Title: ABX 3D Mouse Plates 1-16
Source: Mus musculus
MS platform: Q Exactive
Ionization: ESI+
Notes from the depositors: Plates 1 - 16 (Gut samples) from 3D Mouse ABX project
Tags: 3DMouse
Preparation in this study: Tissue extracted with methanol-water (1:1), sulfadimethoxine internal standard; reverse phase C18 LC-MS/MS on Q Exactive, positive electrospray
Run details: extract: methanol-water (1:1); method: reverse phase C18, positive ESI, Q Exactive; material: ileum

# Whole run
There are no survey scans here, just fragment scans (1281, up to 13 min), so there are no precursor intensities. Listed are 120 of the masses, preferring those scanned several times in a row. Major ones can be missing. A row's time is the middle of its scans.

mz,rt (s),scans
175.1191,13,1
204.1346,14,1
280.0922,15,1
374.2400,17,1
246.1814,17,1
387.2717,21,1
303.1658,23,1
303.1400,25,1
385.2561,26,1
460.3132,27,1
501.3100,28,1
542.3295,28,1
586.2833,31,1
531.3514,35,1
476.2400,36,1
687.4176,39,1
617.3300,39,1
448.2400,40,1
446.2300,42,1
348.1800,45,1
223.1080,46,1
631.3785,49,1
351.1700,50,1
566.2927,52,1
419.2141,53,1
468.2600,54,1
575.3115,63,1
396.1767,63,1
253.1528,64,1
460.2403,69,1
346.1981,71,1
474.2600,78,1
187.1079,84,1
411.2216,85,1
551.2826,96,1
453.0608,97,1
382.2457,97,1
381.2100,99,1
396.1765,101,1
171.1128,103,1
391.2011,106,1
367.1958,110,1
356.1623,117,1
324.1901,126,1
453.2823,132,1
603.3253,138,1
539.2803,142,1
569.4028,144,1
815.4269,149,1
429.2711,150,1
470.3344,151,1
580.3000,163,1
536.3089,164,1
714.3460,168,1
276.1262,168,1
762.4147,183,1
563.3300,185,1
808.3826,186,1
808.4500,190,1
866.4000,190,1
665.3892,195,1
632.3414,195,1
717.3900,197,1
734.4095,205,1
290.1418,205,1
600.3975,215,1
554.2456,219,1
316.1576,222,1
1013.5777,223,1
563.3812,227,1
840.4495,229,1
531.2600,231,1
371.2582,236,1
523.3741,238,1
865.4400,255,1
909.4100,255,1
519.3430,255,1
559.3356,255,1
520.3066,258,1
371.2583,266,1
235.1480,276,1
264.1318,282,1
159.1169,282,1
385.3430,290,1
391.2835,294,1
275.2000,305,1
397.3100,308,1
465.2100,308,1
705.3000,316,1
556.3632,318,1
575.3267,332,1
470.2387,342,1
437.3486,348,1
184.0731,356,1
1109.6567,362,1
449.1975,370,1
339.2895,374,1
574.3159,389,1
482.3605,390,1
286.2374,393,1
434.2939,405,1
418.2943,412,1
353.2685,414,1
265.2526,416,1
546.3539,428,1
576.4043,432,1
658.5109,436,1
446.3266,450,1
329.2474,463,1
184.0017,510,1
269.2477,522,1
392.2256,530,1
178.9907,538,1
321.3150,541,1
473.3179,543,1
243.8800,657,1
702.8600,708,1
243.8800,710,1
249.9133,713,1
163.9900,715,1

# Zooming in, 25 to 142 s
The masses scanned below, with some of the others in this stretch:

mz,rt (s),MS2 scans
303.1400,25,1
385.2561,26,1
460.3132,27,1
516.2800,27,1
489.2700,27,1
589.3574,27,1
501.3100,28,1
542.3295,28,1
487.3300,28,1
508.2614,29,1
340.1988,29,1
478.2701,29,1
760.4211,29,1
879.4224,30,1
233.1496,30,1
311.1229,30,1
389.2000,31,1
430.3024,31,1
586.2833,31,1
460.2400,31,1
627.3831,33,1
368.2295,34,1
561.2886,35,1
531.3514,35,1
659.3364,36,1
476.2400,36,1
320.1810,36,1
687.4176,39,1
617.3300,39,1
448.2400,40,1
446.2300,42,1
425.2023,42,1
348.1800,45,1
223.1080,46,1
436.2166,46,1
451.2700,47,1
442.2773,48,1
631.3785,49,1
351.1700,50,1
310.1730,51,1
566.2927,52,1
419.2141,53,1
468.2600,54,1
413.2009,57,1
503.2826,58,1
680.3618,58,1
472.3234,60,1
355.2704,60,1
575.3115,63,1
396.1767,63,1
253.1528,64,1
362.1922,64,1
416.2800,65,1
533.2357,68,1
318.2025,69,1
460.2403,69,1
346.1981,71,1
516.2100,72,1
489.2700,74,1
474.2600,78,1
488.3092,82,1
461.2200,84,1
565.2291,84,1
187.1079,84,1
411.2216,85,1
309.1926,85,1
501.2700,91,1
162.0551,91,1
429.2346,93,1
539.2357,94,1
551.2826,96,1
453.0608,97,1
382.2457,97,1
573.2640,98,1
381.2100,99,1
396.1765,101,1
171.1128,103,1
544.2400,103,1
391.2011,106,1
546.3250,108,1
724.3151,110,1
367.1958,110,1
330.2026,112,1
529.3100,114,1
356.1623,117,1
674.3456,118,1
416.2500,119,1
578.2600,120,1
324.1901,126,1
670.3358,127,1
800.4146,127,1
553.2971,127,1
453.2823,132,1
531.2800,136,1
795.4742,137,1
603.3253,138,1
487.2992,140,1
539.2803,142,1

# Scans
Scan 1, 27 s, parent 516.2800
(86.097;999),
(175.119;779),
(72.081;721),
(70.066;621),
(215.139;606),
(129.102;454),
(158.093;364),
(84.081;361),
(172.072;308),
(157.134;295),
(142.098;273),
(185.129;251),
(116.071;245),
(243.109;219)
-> Ion C21H38N7O8+, likely [M+H]+ of C21H37N7O8; structure open. This scan alone may not settle the call.
Peak assignments:
  243.109 = C9H15N4O4+
  215.139 = C10H19N2O3+
  185.129 = C9H17N2O2+
  175.119 = C6H15N4O2+
  172.072 = C6H10N3O3+
  158.093 = C6H12N3O2+
  157.134 = C8H17N2O+
  142.098 = C6H12N3O+
  116.071 = C5H10NO2+
  86.097 = C5H12N+
  84.081 = C5H10N+
  72.081 = C4H10N+
  70.066 = C4H8N+

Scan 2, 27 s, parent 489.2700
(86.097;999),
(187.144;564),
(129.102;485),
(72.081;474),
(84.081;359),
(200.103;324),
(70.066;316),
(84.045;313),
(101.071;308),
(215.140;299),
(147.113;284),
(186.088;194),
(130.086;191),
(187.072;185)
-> Small ions: 147.113 C6H15N2O2+, 130.086 C6H12NO2+, 101.071 C4H9N2O+, 86.097 C5H12N+, 84.081 C5H10N+, 84.045 C4H6NO+, 72.081 C4H10N+, 70.066 C4H8N+. Often a marker: 86.097 (leucine or isoleucine immonium), 84.081 (lysine or pipecolate immonium), 84.045 (glutamate or glutamine fragment); isomers are possible. Formula candidates: C25H37N4O6+ 0.11. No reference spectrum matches.

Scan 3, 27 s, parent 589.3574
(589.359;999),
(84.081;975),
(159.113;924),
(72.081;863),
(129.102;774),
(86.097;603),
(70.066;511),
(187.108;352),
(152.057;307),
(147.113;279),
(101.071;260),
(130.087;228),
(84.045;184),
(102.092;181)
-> Tentative composition C26H49N6O9+. This ion alone may not settle the call.
Peak assignments:
  589.359 = C26H49N6O9+ precursor
  187.108 = C8H15N2O3+
  159.113 = C7H15N2O2+
  152.057 = C5H6N5O+
  147.113 = C6H15N2O2+
  130.087 = C6H12NO2+
  102.092 = C5H12NO+
  101.071 = C4H9N2O+
  86.097 = C5H12N+
  84.081 = C5H10N+
  84.045 = C4H6NO+
  72.081 = C4H10N+
  70.066 = C4H8N+

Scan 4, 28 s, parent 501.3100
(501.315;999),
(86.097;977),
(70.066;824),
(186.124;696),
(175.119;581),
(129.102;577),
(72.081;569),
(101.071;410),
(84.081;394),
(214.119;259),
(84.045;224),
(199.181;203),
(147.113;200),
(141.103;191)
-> Small ions: 147.113 C6H15N2O2+, 141.103 C7H13N2O+, 101.071 C4H9N2O+, 86.097 C5H12N+, 84.081 C5H10N+, 84.045 C4H6NO+, 72.081 C4H10N+, 70.066 C4H8N+. Often a marker: 86.097 (leucine or isoleucine immonium), 84.081 (lysine or pipecolate immonium), 84.045 (glutamate or glutamine fragment); isomers are possible. Formula: undetermined. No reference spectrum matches.

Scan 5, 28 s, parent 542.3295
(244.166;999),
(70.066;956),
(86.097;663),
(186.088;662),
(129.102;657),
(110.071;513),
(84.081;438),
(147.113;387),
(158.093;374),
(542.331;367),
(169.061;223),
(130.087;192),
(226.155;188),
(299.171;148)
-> Ion C24H44N7O7+, likely [M+H]+ of C24H43N7O7; structure open. Class: Polypeptides. This scan alone may not settle the call.
Peak assignments:
  542.331 = C24H44N7O7+ precursor
  299.171 = C13H23N4O4+
  244.166 = C11H22N3O3+
  226.155 = C11H20N3O2+
  186.088 = C7H12N3O3+
  169.061 = C7H9N2O3+
  158.093 = C6H12N3O2+
  147.113 = C6H15N2O2+
  130.087 = C6H12NO2+
  110.071 = C5H8N3+
  86.097 = C5H12N+
  84.081 = C5H10N+
  70.066 = C4H8N+

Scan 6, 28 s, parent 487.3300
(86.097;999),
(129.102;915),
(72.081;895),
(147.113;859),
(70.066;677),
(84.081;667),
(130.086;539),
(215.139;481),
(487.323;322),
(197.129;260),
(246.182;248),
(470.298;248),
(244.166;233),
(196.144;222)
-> Small ions: 147.113 C6H15N2O2+, 130.086 C6H12NO2+, 86.097 C5H12N+, 84.081 C5H10N+, 72.081 C4H10N+, 70.066 C4H8N+. Often a marker: 86.097 (leucine or isoleucine immonium), 84.081 (lysine or pipecolate immonium), 70.066 (proline immonium); isomers are possible. Formula: undetermined. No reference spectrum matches.

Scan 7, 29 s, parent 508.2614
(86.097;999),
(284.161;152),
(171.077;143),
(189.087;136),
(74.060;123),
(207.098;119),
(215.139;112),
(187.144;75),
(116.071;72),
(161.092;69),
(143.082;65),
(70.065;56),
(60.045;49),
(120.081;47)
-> Ion C20H38N5O10+, likely [M+H]+ of C20H37N5O10; structure open.
Peak assignments:
  284.161 = C13H22N3O4+
  215.139 = C10H19N2O3+
  207.098 = C7H15N2O5+
  189.087 = C7H13N2O4+
  187.144 = C9H19N2O2+
  171.077 = C7H11N2O3+
  161.092 = C6H13N2O3+
  143.082 = C6H11N2O2+
  120.081 = C8H10N+
  116.071 = C5H10NO2+
  86.097 = C5H12N+
  74.060 = C3H8NO+
  70.065 = C4H8N+
  60.045 = C2H6NO+

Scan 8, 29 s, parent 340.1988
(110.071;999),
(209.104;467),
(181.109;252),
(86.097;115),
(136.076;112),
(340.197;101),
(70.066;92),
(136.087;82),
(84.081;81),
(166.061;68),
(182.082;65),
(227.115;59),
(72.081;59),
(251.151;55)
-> Ion C15H26N5O4+, likely [M+H]+ of C15H25N5O4; structure open. Class: Polypeptides.
Chance of each structure for C15H25N5O4 [M+H]+:
  CCC(C)C(NC(=O)C(Cc1cnc[nH]1)NC(=O)C(C)N)C(=O)O (9%)
  CC(C)CC(NC(=O)C(Cc1cnc[nH]1)NC(=O)C(C)N)C(=O)O (4%)
  none of these (87%)
Peak assignments:
  340.197 = C15H26N5O4+ precursor
  251.151 = C12H19N4O2+ (C3H7NO2 lost)
  227.115 = C9H15N4O3+ (C6H11NO lost)
  209.104 = C9H13N4O2+ (C6H13NO2 lost)
  182.082 = C9H12NO3+ (C6H14N4O lost)
  181.109 = C8H13N4O+ (C7H13NO3 lost)
  166.061 = C7H8N3O2+ (C8H18N2O2 lost)
  136.087 = C7H10N3+
  136.076 = C8H10NO+
  110.071 = C5H8N3+
  86.097 = C5H12N+
  84.081 = C5H10N+
  72.081 = C4H10N+
  70.066 = C4H8N+

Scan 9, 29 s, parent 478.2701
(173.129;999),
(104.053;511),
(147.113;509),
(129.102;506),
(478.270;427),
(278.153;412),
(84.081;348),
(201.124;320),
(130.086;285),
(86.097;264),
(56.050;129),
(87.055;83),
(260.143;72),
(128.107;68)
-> Ion C20H40N5O6S+, likely [M+H]+ of C20H39N5O6S; structure open. Class: Polypeptides.
Chance of each structure for C20H39N5O6S [M+H]+:
  CCC(C)C(NC(=O)C(N)CO)C(=O)NC(CCSC)C(=O)NC(CCCCN)C(=O)O (in silico) (6%)
  CSCCC(NC(=O)C(CC(C)C)NC(=O)C(N)CO)C(=O)NC(CCCCN)C(=O)O (in silico) (4%)
  none of these (90%)
Peak assignments:
  478.270 = C20H40N5O6S+ precursor
  278.153 = C11H24N3O3S+
  201.124 = C9H17N2O3+
  173.129 = C8H17N2O2+
  147.113 = C6H15N2O2+
  130.086 = C6H12NO2+
  128.107 = C7H14NO+
  104.053 = C4H10NS+
  87.055 = C3H7N2O+
  86.097 = C5H12N+
  84.081 = C5H10N+
  56.050 = C3H6N+

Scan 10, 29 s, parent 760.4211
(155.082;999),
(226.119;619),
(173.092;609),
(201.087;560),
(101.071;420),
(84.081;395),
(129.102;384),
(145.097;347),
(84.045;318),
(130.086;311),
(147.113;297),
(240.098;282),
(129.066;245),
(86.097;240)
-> Tentative composition C32H58N9O12+. Class: Carboxylic acids and derivatives.
Peak assignments:
  240.098 = C10H14N3O4+
  226.119 = C10H16N3O3+
  201.087 = C8H13N2O4+
  173.092 = C7H13N2O3+
  155.082 = C7H11N2O2+
  147.113 = C6H15N2O2+
  145.097 = C6H13N2O2+
  130.086 = C6H12NO2+
  129.066 = C5H9N2O2+
  101.071 = C4H9N2O+
  86.097 = C5H12N+
  84.081 = C5H10N+
  84.045 = C4H6NO+

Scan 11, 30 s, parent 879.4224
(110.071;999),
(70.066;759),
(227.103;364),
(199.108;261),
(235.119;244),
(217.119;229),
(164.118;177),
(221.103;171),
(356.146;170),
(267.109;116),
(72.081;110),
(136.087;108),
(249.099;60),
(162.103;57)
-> Ion C38H59N10O14+, likely [M+H]+ of C38H58N10O14; structure open. Class: Polypeptides.
Chance of each structure for C38H58N10O14 [M+H]+:
  CC(NC(=O)C(N)C(C)C)C(=O)N1CCCC1C(=O)NC(CCC(=O)O)C(=O)NC(CCC(=O)O)C(=O)NC(Cc1cnc[nH]1)C(=O)N1CCCC1C(=O)NC(C(=O)O)C(C)O (22%)
  none of these (78%)
Peak assignments:
  267.109 = C11H15N4O4+
  249.099 = C11H13N4O3+
  235.119 = C11H15N4O2+
  221.103 = C10H13N4O2+
  217.119 = C9H17N2O4+
  199.108 = C9H15N2O3+
  164.118 = C9H14N3+
  162.103 = C9H12N3+
  136.087 = C7H10N3+
  110.071 = C5H8N3+
  72.081 = C4H10N+
  70.066 = C4H8N+

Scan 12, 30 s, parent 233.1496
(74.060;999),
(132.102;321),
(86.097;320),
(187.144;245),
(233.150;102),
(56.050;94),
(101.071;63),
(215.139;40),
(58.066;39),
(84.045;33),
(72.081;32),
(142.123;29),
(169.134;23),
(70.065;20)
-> Ion C10H21N2O4+, likely [M+H]+ of C10H20N2O4; structure open. Class: Carboxylic acids and derivatives.
Peak assignments:
  233.150 = C10H21N2O4+ precursor
  187.144 = C9H19N2O2+ (CH2O2 lost)
  132.102 = C6H14NO2+ (C4H7NO2 lost)
  101.071 = C4H9N2O+ (C6H12O3 lost)
  86.097 = C5H12N+ (C5H9NO4 lost)
  74.060 = C3H8NO+ (C7H13NO3 lost)
  56.050 = C3H6N+ (C7H15NO4 lost)

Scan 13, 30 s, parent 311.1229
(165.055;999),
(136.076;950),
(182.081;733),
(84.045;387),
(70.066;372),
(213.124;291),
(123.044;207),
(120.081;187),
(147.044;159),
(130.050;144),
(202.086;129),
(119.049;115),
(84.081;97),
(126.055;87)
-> Likely alpha-Glutamyl-Tyrosine, NC(CCC(=O)O)C(=O)NC(Cc1ccc(O)cc1)C(=O)O or a close isomer (C14H18N2O6, [M+H]+).
Peak assignments:
  213.124 = C10H17N2O3+ (C4H2O3 lost)
  202.086 = C12H12NO2+ (C2H7NO4 lost)
  182.081 = C9H12NO3+ (C5H7NO3 lost)
  165.055 = C9H9O3+ (C5H10N2O3 lost)
  147.044 = C9H7O2+ (C5H12N2O4 lost)
  136.076 = C8H10NO+ (C6H9NO5 lost)
  130.050 = C5H8NO3+ (C9H11NO3 lost)
  126.055 = C6H8NO2+ (C8H11NO4 lost)
  123.044 = C7H7O2+ (C7H12N2O4 lost)
  120.081 = C8H10N+ (C6H9NO6 lost)
  119.049 = C8H7O+ (C6H12N2O5 lost)
  84.081 = C5H10N+
  84.045 = C4H6NO+
  70.066 = C4H8N+

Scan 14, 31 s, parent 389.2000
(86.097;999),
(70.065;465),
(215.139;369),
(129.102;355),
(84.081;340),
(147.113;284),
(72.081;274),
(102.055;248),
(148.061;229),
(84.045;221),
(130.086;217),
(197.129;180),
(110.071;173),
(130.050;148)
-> Small ions: 148.061 C5H10NO4+, 147.113 C6H15N2O2+, 130.086 C6H12NO2+, 130.050 C5H8NO3+, 110.071 C5H8N3+, 102.055 C4H8NO2+, 86.097 C5H12N+, 84.081 C5H10N+, 84.045 C4H6NO+, 72.081 C4H10N+, 70.065 C4H8N+. Often a marker: 110.071 (histidine immonium), 86.097 (leucine or isoleucine immonium), 84.081 (lysine or pipecolate immonium); isomers are possible. Formula: undetermined. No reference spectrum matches.

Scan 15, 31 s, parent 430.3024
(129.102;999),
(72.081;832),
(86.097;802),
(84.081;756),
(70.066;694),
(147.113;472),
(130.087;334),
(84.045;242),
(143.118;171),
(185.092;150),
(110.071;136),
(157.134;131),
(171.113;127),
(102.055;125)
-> [M+H]+ of C20H39N5O5; a weak lead is CCC(C)C(N)C(=O)NC(C(=O)NC(C)C(=O)NC(CCCCN)C(=O)O)C(C)C or something close to it.
Peak assignments:
  185.092 = C8H13N2O3+
  171.113 = C8H15N2O2+
  157.134 = C8H17N2O+
  147.113 = C6H15N2O2+
  143.118 = C7H15N2O+
  130.087 = C6H12NO2+
  110.071 = C5H8N3+
  102.055 = C4H8NO2+
  86.097 = C5H12N+
  84.081 = C5H10N+
  84.045 = C4H6NO+
  72.081 = C4H10N+
  70.066 = C4H8N+

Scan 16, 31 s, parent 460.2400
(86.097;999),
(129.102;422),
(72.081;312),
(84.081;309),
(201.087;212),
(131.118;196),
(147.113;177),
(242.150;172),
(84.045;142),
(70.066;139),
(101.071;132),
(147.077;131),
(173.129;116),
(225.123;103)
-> Ion C19H34N5O8+, likely [M+H]+ of C19H33N5O8; structure open.
Peak assignments:
  242.150 = C11H20N3O3+
  225.123 = C11H17N2O3+
  201.087 = C8H13N2O4+
  173.129 = C8H17N2O2+
  147.113 = C6H15N2O2+
  147.077 = C5H11N2O3+
  131.118 = C6H15N2O+
  101.071 = C4H9N2O+
  86.097 = C5H12N+
  84.081 = C5H10N+
  84.045 = C4H6NO+
  72.081 = C4H10N+
  70.066 = C4H8N+

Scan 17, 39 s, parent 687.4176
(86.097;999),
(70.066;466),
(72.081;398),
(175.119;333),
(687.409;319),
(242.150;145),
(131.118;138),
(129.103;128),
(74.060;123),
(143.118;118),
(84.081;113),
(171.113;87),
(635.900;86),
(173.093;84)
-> Small ions: 171.113 C8H15N2O2+, 143.118 C7H15N2O+, 131.118 C6H15N2O+, 86.097 C5H12N+, 84.081 C5H10N+, 74.060 C3H8NO+, 72.081 C4H10N+, 70.066 C4H8N+. Often a marker: 86.097 (leucine or isoleucine immonium), 70.066 (proline immonium); isomers are possible. Formula candidates: C33H59N4O11+ 0.09. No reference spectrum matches.

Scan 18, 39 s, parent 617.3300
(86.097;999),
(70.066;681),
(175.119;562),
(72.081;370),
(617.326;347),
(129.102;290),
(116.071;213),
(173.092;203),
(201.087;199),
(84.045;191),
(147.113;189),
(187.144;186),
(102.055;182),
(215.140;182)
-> Small ions: 173.092 C7H13N2O3+, 147.113 C6H15N2O2+, 116.071 C5H10NO2+, 102.055 C4H8NO2+, 86.097 C5H12N+, 84.045 C4H6NO+, 72.081 C4H10N+, 70.066 C4H8N+. Often a marker: 86.097 (leucine or isoleucine immonium), 84.045 (glutamate or glutamine fragment), 70.066 (proline immonium); isomers are possible. Formula candidates: C30H45N6O8+ 0.10. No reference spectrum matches.

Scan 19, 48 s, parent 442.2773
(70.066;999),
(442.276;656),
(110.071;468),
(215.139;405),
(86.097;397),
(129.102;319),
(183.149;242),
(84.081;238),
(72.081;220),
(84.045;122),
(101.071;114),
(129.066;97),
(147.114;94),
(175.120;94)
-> Ion C19H36N7O5+, likely [M+H]+ of C19H35N7O5; structure open. This scan alone may not settle the call.
Peak assignments:
  442.276 = C19H36N7O5+ precursor
  215.139 = C10H19N2O3+
  183.149 = C10H19N2O+
  175.120 = C6H15N4O2+
  147.114 = C6H15N2O2+
  129.066 = C5H9N2O2+
  110.071 = C5H8N3+
  101.071 = C4H9N2O+
  86.097 = C5H12N+
  84.081 = C5H10N+
  84.045 = C4H6NO+
  72.081 = C4H10N+
  70.066 = C4H8N+

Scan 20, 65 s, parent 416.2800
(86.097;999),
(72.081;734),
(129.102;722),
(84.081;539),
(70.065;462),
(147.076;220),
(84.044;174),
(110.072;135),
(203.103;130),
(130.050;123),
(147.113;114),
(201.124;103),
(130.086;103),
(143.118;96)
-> Small ions: 147.113 C6H15N2O2+, 147.076 C5H11N2O3+, 143.118 C7H15N2O+, 130.086 C6H12NO2+, 130.050 C5H8NO3+, 110.072 C5H8N3+, 86.097 C5H12N+, 84.081 C5H10N+, 84.044 C4H6NO+, 72.081 C4H10N+, 70.065 C4H8N+. Often a marker: 86.097 (leucine or isoleucine immonium), 84.081 (lysine or pipecolate immonium), 84.044 (glutamate or glutamine fragment); isomers are possible. Formula: undetermined. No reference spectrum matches.

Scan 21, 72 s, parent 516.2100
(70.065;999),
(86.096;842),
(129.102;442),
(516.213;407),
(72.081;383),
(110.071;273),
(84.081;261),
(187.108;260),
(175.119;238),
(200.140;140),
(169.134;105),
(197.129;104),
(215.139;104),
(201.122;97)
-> Small ions: 169.134 C9H17N2O+, 110.071 C5H8N3+, 86.096 C5H12N+, 84.081 C5H10N+, 72.081 C4H10N+, 70.065 C4H8N+. Often a marker: 110.071 (histidine immonium), 86.096 (leucine or isoleucine immonium), 84.081 (lysine or pipecolate immonium); isomers are possible. Formula: undetermined. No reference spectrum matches.

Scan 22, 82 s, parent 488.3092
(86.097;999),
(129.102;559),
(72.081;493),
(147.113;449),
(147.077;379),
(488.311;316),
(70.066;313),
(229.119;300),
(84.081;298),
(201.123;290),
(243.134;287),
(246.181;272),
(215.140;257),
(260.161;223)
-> Ion C22H42N5O7+, likely [M+H]+ of C22H41N5O7; structure open.
Peak assignments:
  488.311 = C22H42N5O7+ precursor
  260.161 = C11H22N3O4+
  246.181 = C11H24N3O3+
  243.134 = C11H19N2O4+
  229.119 = C10H17N2O4+
  215.140 = C10H19N2O3+
  201.123 = C9H17N2O3+
  147.113 = C6H15N2O2+
  147.077 = C5H11N2O3+
  86.097 = C5H12N+
  84.081 = C5H10N+
  72.081 = C4H10N+
  70.066 = C4H8N+

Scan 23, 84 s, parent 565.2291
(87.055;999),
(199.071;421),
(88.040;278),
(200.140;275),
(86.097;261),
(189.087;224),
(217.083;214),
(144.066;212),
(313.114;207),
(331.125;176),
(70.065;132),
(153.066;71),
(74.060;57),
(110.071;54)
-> Ion C21H37N6O10S+, likely [M+H]+ of C21H36N6O10S; structure open.
Peak assignments:
  331.125 = C12H19N4O7+
  200.140 = C9H18N3O2+
  199.071 = C8H11N2O4+
  189.087 = C7H13N2O4+
  153.066 = C7H9N2O2+
  144.066 = C6H10NO3+
  110.071 = C5H8N3+
  88.040 = C3H6NO2+
  87.055 = C3H7N2O+
  86.097 = C5H12N+
  74.060 = C3H8NO+
  70.065 = C4H8N+

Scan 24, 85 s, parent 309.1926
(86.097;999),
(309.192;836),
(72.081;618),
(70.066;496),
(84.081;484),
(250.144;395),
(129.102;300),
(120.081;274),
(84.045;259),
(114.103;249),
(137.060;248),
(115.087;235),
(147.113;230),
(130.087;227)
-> Ion C15H25N4O3+, likely [M+H]+ of C15H24N4O3; structure open.
Chance of each structure for C15H24N4O3 [M+H]+:
  COc1cc(CCC(=O)NCCCCNC(=N)N)ccc1O (in silico) (11%)
  COc1ccc(CCC(=O)NCCCCNC(=N)N)cc1O (in silico) (8%)
  none of these (81%)
Peak assignments:
  309.192 = C15H25N4O3+ precursor
  250.144 = C14H20NO3+ (CH5N3 lost)
  147.113 = C6H15N2O2+ (C9H10N2O lost)
  137.060 = C8H9O2+ (C7H16N4O lost)
  130.087 = C6H12NO2+ (C9H13N3O lost)
  120.081 = C8H10N+ (C7H15N3O3 lost)
  115.087 = C5H11N2O+ (C10H14N2O2 lost)
  114.103 = C5H12N3+ (C10H13NO3 lost)
  86.097 = C5H12N+
  84.081 = C5H10N+
  84.045 = C4H6NO+
  72.081 = C4H10N+
  70.066 = C4H8N+

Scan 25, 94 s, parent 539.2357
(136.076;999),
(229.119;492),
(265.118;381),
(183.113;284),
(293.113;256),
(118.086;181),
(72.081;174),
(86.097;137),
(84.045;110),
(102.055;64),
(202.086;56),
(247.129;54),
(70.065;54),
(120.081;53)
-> Ion formula C24H35N4O10+; adduct and structure open.
Peak assignments:
  293.113 = C14H17N2O5+
  265.118 = C13H17N2O4+
  247.129 = C10H19N2O5+
  229.119 = C10H17N2O4+
  202.086 = C12H12NO2+
  183.113 = C9H15N2O2+
  136.076 = C8H10NO+
  120.081 = C8H10N+
  118.086 = C5H12NO2+
  102.055 = C4H8NO2+
  86.097 = C5H12N+
  84.045 = C4H6NO+
  72.081 = C4H10N+
  70.065 = C4H8N+

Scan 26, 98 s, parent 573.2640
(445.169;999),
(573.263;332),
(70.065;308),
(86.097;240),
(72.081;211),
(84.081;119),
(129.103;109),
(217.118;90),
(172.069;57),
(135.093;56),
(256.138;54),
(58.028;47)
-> Ion C25H38N6NaO8+, likely [M+Na]+ of C25H38N6O8; structure open. This ion alone may not settle the call.
Peak assignments:
  573.263 = C25H38N6NaO8+ precursor
  445.169 = C19H26N4NaO7+ (C6H12N2O lost)
  256.138 = C8H19N5NaO3+
  172.069 = C4H11N3NaO3+
  86.097 = C5H12N+
  84.081 = C5H10N+
  72.081 = C4H10N+
  70.065 = C4H8N+
  58.028 = C2H4NO+

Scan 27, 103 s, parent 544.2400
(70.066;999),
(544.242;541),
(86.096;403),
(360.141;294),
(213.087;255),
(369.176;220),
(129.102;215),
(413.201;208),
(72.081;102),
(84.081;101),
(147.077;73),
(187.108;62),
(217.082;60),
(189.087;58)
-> Tentative composition C21H39N5NaO8S+. This ion alone may not settle the call.
Peak assignments:
  544.242 = C21H39N5NaO8S+ precursor
  413.201 = C16H30N4NaO7+ (C5H9NOS lost)
  217.082 = C8H13N2O5+
  213.087 = C9H13N2O4+
  189.087 = C7H13N2O4+
  187.108 = C8H15N2O3+
  147.077 = C5H11N2O3+
  86.096 = C5H12N+
  84.081 = C5H10N+
  72.081 = C4H10N+
  70.066 = C4H8N+

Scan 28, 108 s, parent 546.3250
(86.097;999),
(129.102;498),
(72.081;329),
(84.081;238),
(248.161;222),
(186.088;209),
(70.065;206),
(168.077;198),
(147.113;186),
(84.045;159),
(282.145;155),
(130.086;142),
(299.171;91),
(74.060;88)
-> Tentative composition C23H44N7O8+. This ion alone may not settle the call.
Peak assignments:
  282.145 = C13H20N3O4+
  248.161 = C10H22N3O4+
  186.088 = C7H12N3O3+
  168.077 = C7H10N3O2+
  147.113 = C6H15N2O2+
  130.086 = C6H12NO2+
  86.097 = C5H12N+
  84.081 = C5H10N+
  84.045 = C4H6NO+
  74.060 = C3H8NO+
  72.081 = C4H10N+
  70.065 = C4H8N+

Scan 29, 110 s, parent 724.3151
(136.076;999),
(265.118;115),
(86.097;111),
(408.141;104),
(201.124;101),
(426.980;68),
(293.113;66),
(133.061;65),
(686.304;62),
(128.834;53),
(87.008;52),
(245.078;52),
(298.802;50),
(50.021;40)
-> Ion C31H46N7O13+, likely [M+H]+ of C31H45N7O13; structure open.
Peak assignments:
  408.141 = C18H22N3O8+
  293.113 = C14H17N2O5+
  265.118 = C13H17N2O4+
  245.078 = C10H9N6O2+
  201.124 = C9H17N2O3+
  136.076 = C8H10NO+
  133.061 = C4H9N2O3+
  87.008 = C3H3O3+
  86.097 = C5H12N+

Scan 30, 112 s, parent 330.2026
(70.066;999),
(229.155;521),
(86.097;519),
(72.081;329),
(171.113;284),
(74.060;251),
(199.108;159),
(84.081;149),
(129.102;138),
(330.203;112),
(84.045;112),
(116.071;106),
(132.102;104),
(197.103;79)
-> Ion C15H28N3O5+, likely [M+H]+ of C15H27N3O5; structure open. Class: Carboxylic acids and derivatives.
Chance of each structure for C15H27N3O5 [M+H]+:
  Thr-Ile-Pro, CCC(C)C(NC(=O)C(N)C(C)O)C(=O)N1CCCC1C(=O)O (18%)
  Thr-Pro-Ile, CCC(C)C(NC(=O)C1CCCN1C(=O)C(N)C(C)O)C(=O)O (4%)
  none of these (78%)
Peak assignments:
  330.203 = C15H28N3O5+ precursor
  229.155 = C11H21N2O3+ (C4H7NO2 lost)
  199.108 = C9H15N2O3+ (C6H13NO2 lost)
  171.113 = C8H15N2O2+ (C7H13NO3 lost)
  132.102 = C6H14NO2+ (C9H14N2O3 lost)
  116.071 = C5H10NO2+
  86.097 = C5H12N+
  84.081 = C5H10N+
  84.045 = C4H6NO+
  74.060 = C3H8NO+
  72.081 = C4H10N+
  70.066 = C4H8N+

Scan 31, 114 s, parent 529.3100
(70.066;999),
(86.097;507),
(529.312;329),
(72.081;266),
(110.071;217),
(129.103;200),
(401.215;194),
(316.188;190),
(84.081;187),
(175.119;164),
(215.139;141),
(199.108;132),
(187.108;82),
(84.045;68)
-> Ion C22H41N8O7+, likely [M+H]+ of C22H40N8O7; structure open. Class: Polypeptides.
Chance of each structure for C22H40N8O7 [M+H]+:
  N=C(N)NCCCC(NC(=O)C(CCC(=O)O)NC(=O)C1CCCN1)C(=O)NC(CCCCN)C(=O)O (in silico) (7%)
  N=C(N)NCCCC(N)C(=O)N1CCCC1C(=O)NC(CCC(=O)O)C(=O)NC(CCCCN)C(=O)O (in silico) (3%)
  N=C(N)NCCCC(NC(=O)C(CCC(=O)O)NC(=O)C1CCCN1C(=O)C(N)CCCCN)C(=O)O (in silico) (3%)
  none of these (87%)
Peak assignments:
  529.312 = C22H41N8O7+ precursor
  401.215 = C16H29N6O6+ (C6H12N2O lost)
  316.188 = C14H26N3O5+
  215.139 = C10H19N2O3+
  199.108 = C9H15N2O3+
  187.108 = C8H15N2O3+
  175.119 = C6H15N4O2+
  110.071 = C5H8N3+
  86.097 = C5H12N+
  84.081 = C5H10N+
  84.045 = C4H6NO+
  72.081 = C4H10N+
  70.066 = C4H8N+

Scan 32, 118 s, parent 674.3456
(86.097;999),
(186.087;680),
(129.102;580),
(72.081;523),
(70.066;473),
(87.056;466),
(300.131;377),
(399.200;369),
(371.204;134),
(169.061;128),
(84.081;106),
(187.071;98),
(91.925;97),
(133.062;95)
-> Small ions: 169.061 C7H9N2O3+, 87.056 C3H7N2O+, 86.097 C5H12N+, 84.081 C5H10N+, 72.081 C4H10N+, 70.066 C4H8N+. Often a marker: 86.097 (leucine or isoleucine immonium), 70.066 (proline immonium); isomers are possible. Formula: undetermined. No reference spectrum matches.

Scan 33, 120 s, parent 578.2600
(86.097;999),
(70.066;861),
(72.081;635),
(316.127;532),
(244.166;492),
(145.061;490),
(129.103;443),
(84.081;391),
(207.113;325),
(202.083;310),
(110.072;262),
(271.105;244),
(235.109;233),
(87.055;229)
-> Ion C22H40N7O9S+, likely [M+H]+ of C22H39N7O9S; structure open. Class: Polypeptides.
Peak assignments:
  271.105 = C10H15N4O5+
  244.166 = C11H22N3O3+
  207.113 = C11H15N2O2+
  202.083 = C7H12N3O4+
  145.061 = C5H9N2O3+
  110.072 = C5H8N3+
  87.055 = C3H7N2O+
  86.097 = C5H12N+
  84.081 = C5H10N+
  72.081 = C4H10N+
  70.066 = C4H8N+

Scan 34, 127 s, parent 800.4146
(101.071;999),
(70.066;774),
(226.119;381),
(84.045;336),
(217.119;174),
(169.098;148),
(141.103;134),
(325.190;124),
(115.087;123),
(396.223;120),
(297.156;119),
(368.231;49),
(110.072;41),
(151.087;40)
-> Tentative composition C34H58N9O13+.
Peak assignments:
  396.223 = C17H34NO9+
  368.231 = C18H26N9+
  226.119 = C10H16N3O3+
  217.119 = C9H17N2O4+
  169.098 = C8H13N2O2+
  151.087 = C8H11N2O+
  141.103 = C7H13N2O+
  115.087 = C5H11N2O+
  110.072 = C5H8N3+
  101.071 = C4H9N2O+
  84.045 = C4H6NO+
  70.066 = C4H8N+

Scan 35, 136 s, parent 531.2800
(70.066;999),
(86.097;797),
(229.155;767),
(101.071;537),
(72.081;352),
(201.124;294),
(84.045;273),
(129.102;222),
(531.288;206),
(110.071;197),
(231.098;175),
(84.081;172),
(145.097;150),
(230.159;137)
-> Small ions: 145.097 C6H13N2O2+, 110.071 C5H8N3+, 101.071 C4H9N2O+, 86.097 C5H12N+, 84.081 C5H10N+, 84.045 C4H6NO+, 72.081 C4H10N+, 70.066 C4H8N+. Often a marker: 110.071 (histidine immonium), 86.097 (leucine or isoleucine immonium), 84.081 (lysine or pipecolate immonium); isomers are possible. Formula: undetermined. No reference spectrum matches.

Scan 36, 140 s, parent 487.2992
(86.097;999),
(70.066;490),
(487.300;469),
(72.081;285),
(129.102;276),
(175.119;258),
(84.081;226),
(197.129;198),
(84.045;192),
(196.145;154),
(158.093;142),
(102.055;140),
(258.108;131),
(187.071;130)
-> Ion C20H39N8O6+, likely [M+H]+ of C20H38N8O6; structure open. Class: Polypeptides.
Peak assignments:
  487.300 = C20H39N8O6+ precursor
  258.108 = C10H16N3O5+
  197.129 = C10H17N2O2+
  196.145 = C10H18N3O+
  187.071 = C7H11N2O4+
  175.119 = C6H15N4O2+
  158.093 = C6H12N3O2+
  102.055 = C4H8NO2+
  86.097 = C5H12N+
  84.081 = C5H10N+
  84.045 = C4H6NO+
  72.081 = C4H10N+
  70.066 = C4H8N+

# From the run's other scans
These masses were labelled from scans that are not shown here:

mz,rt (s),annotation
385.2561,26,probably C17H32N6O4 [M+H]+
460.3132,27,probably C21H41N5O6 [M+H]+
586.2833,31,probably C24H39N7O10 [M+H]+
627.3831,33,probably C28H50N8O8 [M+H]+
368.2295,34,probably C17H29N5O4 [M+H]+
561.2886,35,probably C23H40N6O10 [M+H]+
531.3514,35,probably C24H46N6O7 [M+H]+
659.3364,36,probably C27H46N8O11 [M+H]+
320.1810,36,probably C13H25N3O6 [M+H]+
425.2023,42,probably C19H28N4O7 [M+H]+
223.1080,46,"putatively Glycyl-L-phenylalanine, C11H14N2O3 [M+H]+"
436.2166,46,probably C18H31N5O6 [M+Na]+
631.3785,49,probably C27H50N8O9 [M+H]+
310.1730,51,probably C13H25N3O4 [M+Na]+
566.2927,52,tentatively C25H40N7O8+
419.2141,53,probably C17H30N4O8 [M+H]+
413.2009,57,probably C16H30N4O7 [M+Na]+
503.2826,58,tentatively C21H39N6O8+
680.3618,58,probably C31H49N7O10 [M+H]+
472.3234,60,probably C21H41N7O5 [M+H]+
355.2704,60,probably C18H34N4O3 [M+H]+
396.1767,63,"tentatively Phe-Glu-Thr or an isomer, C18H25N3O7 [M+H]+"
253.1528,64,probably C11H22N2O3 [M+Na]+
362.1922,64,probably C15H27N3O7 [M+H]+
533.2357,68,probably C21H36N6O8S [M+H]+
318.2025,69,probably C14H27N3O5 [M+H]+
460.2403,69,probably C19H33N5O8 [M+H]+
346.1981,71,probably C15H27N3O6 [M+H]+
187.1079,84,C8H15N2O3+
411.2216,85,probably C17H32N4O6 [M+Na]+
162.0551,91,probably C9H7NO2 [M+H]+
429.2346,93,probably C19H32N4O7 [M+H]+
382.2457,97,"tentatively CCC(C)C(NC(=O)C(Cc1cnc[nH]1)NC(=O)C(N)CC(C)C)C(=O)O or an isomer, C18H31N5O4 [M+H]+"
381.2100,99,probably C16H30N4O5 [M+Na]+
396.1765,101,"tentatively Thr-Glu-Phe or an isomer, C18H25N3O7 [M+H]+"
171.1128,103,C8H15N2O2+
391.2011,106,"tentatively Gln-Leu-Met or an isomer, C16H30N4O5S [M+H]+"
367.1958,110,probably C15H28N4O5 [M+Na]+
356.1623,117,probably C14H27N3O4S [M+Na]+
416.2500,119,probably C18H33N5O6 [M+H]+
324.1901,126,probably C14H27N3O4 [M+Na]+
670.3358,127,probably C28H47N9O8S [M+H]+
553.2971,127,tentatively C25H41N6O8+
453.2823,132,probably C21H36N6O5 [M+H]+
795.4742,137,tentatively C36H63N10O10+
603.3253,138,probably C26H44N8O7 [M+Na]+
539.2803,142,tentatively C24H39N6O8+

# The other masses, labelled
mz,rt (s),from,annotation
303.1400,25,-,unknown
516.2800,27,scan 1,probably C21H37N7O8 [M+H]+
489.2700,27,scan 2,unknown
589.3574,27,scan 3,tentatively C26H49N6O9+
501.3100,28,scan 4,unknown
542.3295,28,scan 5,probably C24H43N7O7 [M+H]+
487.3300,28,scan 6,unknown
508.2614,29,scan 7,probably C20H37N5O10 [M+H]+
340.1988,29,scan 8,probably C15H25N5O4 [M+H]+
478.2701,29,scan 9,probably C20H39N5O6S [M+H]+
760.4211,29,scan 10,tentatively C32H58N9O12+
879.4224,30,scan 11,probably C38H58N10O14 [M+H]+
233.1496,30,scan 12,probably C10H20N2O4 [M+H]+
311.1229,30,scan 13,"likely alpha-Glutamyl-Tyrosine or an isomer, C14H18N2O6 [M+H]+"
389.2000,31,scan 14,unknown
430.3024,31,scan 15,"tentatively CCC(C)C(N)C(=O)NC(C(=O)NC(C)C(=O)NC(CCCCN)C(=O)O)C(C)C or an isomer, C20H39N5O5 [M+H]+"
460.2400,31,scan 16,probably C19H33N5O8 [M+H]+
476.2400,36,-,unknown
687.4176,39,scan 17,unknown
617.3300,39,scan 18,unknown
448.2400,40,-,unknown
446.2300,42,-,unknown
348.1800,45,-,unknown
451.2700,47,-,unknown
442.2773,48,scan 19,probably C19H35N7O5 [M+H]+
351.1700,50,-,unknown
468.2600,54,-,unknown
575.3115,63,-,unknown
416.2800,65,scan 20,unknown
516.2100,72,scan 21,unknown
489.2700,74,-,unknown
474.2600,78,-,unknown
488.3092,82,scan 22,probably C22H41N5O7 [M+H]+
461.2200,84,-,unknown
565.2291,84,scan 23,probably C21H36N6O10S [M+H]+
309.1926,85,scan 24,probably C15H24N4O3 [M+H]+
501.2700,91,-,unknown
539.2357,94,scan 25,C24H35N4O10+
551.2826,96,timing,probably [M+H]+ of the molecule that gives 573.2640 (C25H38N6O8)
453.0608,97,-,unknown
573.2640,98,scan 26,probably C25H38N6O8 [M+Na]+
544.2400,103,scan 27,tentatively C21H39N5NaO8S+
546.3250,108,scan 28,tentatively C23H44N7O8+
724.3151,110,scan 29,probably C31H45N7O13 [M+H]+
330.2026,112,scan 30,probably C15H27N3O5 [M+H]+
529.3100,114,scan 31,probably C22H40N8O7 [M+H]+
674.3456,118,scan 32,unknown
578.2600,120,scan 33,probably C22H39N7O9S [M+H]+
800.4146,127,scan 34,tentatively C34H58N9O13+
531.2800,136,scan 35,unknown
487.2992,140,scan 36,probably C20H38N8O6 [M+H]+

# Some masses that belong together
- At 98 s, 2 masses probably come from one molecule, C25H38N6O8: 573.2640 [M+Na]+ and 551.2826 [M+H]+.